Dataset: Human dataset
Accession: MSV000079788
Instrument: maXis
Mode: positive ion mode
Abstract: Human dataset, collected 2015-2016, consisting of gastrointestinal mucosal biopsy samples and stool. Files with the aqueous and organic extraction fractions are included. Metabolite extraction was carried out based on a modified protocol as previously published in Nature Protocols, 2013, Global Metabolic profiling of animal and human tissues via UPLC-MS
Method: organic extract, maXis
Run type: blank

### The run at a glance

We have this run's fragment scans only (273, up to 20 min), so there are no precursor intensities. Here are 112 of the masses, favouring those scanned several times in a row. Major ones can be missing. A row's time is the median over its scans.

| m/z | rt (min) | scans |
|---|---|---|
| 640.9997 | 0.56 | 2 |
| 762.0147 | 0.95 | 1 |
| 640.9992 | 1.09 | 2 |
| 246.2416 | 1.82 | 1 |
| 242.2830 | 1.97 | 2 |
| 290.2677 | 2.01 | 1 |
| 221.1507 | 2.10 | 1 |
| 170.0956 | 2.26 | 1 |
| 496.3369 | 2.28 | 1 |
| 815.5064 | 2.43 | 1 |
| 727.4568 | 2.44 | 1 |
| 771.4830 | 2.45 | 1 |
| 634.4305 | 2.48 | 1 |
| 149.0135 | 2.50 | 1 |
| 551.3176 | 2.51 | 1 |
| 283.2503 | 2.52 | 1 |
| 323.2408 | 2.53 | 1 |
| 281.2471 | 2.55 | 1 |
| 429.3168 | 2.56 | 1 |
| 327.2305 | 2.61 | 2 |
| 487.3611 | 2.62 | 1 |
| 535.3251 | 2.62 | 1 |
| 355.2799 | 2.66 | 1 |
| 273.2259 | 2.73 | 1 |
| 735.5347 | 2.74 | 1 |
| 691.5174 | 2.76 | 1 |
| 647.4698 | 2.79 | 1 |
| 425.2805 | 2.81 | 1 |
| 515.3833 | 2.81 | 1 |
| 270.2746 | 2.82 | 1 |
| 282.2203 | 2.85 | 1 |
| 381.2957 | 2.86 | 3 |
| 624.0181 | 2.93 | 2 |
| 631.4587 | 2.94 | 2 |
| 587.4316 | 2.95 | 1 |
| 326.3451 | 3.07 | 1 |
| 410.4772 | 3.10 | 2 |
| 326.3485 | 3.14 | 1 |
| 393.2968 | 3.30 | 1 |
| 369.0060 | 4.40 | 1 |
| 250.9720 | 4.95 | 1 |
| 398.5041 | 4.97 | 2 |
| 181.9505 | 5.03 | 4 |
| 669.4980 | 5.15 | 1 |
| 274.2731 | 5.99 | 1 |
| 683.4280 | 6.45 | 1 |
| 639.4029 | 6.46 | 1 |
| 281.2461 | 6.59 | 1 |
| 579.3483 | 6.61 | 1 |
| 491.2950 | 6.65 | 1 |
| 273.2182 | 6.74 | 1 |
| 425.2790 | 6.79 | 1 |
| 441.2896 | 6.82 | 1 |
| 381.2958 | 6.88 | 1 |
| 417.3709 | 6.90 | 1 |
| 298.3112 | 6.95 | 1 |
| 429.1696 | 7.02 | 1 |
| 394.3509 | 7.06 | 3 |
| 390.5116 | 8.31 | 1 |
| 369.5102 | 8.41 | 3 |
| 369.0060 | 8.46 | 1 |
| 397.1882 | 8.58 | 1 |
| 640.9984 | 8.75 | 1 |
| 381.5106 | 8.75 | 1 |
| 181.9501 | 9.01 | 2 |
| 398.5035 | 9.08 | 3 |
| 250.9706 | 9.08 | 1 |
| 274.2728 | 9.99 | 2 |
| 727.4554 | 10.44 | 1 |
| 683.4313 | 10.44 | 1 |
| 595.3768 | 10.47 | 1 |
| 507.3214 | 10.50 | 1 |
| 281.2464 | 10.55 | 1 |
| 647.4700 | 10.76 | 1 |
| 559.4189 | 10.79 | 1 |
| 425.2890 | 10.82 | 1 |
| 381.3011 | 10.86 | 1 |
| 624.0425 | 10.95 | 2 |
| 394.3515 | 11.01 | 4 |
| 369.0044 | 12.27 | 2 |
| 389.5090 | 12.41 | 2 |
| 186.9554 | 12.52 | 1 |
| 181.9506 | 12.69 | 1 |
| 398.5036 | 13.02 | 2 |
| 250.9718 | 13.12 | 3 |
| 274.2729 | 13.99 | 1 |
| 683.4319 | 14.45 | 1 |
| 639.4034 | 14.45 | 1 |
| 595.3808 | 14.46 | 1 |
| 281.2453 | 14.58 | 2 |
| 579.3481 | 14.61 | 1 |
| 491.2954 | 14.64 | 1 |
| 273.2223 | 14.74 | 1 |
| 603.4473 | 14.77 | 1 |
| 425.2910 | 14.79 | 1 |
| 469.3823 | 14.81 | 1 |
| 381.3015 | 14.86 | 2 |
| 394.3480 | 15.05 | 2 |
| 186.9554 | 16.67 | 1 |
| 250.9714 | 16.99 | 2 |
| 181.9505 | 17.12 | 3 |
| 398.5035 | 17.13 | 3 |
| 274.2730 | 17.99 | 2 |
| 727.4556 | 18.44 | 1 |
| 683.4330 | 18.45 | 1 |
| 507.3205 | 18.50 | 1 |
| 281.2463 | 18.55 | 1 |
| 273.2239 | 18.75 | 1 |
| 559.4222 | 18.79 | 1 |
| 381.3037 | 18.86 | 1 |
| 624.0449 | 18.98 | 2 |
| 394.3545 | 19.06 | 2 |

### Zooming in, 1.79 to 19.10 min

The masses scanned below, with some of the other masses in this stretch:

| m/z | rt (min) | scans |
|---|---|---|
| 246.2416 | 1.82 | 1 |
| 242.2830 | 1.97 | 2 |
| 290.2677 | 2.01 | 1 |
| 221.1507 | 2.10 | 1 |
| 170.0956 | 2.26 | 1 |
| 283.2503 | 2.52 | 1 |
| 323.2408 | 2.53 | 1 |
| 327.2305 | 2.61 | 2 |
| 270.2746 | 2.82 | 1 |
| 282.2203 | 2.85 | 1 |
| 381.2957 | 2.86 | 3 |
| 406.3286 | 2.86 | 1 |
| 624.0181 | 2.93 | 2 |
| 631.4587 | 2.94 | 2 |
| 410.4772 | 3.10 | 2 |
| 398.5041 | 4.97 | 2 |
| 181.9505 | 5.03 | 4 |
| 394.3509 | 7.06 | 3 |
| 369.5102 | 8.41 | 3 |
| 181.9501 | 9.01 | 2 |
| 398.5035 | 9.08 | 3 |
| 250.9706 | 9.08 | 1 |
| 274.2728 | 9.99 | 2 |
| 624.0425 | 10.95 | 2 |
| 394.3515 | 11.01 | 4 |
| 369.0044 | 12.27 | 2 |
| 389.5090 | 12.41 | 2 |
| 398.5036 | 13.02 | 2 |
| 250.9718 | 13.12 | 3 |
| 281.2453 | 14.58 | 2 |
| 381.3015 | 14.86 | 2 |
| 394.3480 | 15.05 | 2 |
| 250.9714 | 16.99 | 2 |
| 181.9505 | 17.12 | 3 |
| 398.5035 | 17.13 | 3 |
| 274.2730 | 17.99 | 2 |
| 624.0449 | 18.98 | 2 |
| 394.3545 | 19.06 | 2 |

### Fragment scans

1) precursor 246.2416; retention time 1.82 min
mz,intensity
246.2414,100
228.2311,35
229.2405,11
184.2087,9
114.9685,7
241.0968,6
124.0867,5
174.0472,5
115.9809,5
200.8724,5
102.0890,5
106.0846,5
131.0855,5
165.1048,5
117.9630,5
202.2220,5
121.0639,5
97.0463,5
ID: Ion formula probably C14H32NO2+.

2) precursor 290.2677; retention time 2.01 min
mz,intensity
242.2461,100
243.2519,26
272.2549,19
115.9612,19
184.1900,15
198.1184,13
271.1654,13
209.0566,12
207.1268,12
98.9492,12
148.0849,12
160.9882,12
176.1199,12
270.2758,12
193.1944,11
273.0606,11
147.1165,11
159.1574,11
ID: Ion formula probably C16H36NO3+. Some main peaks are unassigned, so the spectrum may be mixed.

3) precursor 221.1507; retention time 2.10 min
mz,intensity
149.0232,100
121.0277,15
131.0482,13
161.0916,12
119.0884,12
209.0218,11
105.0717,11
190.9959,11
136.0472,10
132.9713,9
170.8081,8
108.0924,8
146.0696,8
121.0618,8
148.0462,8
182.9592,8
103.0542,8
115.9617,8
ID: Ion formula probably C12H22NaO2+. The call may need more than this one scan. Some main peaks are unassigned, so the spectrum may be mixed.

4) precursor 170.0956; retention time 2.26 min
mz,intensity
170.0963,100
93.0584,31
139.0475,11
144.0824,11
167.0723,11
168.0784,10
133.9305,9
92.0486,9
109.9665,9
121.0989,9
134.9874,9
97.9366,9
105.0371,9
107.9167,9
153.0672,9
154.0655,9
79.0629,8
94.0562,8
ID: Composition C12H12N+; not identified further.

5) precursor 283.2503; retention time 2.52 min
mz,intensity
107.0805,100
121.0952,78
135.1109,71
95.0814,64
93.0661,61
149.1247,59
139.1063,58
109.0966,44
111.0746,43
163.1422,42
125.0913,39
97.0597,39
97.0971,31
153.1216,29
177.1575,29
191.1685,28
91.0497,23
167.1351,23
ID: Not annotated.

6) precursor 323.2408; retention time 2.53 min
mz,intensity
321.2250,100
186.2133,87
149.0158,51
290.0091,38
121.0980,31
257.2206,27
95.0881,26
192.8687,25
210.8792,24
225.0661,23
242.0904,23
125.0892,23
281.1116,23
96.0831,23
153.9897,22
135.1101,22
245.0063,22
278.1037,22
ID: Ion formula probably C16H35O6+. The call may need more than this one scan. Some main peaks are unassigned, so the spectrum may be mixed.

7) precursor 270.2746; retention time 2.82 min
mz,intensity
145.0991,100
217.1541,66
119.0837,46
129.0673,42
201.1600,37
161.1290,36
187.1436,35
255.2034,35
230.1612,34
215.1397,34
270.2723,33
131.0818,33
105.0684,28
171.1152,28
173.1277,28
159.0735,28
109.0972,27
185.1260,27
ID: No annotation.

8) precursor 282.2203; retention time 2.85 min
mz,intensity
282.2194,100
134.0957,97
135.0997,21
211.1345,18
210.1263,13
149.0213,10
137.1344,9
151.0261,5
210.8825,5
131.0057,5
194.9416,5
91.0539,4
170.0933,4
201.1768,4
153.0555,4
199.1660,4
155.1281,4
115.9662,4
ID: [M+H]+ of C20H27N; probably DBDPA, CC(C)(C)c1ccc(Nc2ccc(C(C)(C)C)cc2)cc1 or a near isomer.
Assigned peaks:
91.0539 = C7H7+
134.0957 = C9H12N+
210.1263 = C15H16N+ (loss of C5H12)
282.2194 = C20H28N+ precursor
Chance of each structure for C20H27N [M+H]+:
DBDPA, CC(C)(C)c1ccc(Nc2ccc(C(C)(C)C)cc2)cc1 0.43
N-phenyl-4-(2,4,4-trimethylpentan-2-yl)aniline, CC(C)(C)CC(C)(C)c1ccc(Nc2ccccc2)cc1 0.24
something else 0.33

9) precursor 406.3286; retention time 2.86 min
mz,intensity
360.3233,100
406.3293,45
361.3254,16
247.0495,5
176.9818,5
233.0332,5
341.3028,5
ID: Ion formula probably C25H44NO3+.
Assigned peaks:
341.3028 = C21H41O3+ (loss of C4H3N)
360.3233 = C24H42NO+ (loss of CH2O2)
406.3293 = C25H44NO3+ precursor

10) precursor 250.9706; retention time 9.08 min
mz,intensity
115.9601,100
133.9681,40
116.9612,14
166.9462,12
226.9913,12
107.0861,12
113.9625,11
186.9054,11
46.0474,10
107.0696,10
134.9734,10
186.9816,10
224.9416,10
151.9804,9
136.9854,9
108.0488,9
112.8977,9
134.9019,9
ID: Unknown.

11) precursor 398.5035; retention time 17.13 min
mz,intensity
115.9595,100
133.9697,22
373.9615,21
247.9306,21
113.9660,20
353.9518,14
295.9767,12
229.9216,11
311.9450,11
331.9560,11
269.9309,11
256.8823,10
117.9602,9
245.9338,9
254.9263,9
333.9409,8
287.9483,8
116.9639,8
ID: Reads as inorganic or metal-containing ion.

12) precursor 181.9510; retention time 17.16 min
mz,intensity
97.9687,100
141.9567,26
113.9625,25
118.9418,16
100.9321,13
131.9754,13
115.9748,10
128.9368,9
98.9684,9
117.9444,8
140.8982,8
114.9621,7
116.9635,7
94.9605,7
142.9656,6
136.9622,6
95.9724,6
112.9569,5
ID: Reads as inorganic or metal-containing ion.

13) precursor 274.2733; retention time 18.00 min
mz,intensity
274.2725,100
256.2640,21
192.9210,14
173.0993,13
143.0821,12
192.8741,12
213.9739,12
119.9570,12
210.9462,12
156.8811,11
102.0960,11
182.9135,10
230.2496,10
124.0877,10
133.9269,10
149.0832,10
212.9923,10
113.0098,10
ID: Ion formula probably C16H36NO2+.

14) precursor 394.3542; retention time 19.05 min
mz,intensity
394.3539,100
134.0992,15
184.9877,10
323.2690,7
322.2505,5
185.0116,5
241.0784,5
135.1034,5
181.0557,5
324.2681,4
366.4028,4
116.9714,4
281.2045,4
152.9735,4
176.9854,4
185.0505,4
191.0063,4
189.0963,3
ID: Ion formula probably C21H48NO5+. The call may need more than this one scan.

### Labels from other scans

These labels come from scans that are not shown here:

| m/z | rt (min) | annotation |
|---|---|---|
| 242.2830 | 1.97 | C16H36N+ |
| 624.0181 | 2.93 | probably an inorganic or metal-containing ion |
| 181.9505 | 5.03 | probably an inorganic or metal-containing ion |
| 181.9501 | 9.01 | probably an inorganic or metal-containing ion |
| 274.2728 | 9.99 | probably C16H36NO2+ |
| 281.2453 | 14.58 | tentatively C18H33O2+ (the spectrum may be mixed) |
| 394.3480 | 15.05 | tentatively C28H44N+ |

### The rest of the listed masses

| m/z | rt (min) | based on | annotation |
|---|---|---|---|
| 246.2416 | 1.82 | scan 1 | tentatively C14H32NO2+ |
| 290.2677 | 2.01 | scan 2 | tentatively C16H36NO3+ (the spectrum may be mixed) |
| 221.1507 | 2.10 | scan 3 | tentatively C12H22NaO2+ (the spectrum may be mixed) |
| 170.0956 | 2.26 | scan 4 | probably C12H12N+ |
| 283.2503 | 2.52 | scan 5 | unlabelled |
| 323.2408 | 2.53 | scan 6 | tentatively C16H35O6+ (the spectrum may be mixed) |
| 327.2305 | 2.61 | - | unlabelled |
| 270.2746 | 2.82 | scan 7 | unlabelled |
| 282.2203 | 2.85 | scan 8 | likely DBDPA or an isomer, C20H27N [M+H]+, usually a lab contaminant |
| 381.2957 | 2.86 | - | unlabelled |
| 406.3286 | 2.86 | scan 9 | tentatively C25H44NO3+ |
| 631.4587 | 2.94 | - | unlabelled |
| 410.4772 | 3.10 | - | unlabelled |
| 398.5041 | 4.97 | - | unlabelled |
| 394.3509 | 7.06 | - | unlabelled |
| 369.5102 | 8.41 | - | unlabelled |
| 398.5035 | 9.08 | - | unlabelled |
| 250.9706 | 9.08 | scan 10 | unlabelled |
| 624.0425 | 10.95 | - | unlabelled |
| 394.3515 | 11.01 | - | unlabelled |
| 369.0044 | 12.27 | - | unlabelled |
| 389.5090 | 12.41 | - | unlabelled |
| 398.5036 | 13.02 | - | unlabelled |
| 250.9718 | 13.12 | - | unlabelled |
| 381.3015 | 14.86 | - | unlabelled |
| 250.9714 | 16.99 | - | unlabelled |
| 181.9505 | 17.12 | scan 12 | probably an inorganic or metal-containing ion |
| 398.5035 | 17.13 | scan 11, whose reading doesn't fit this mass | unlabelled |
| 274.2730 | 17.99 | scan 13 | tentatively C16H36NO2+ |
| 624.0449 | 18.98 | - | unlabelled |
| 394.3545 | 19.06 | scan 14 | tentatively C21H48NO5+ |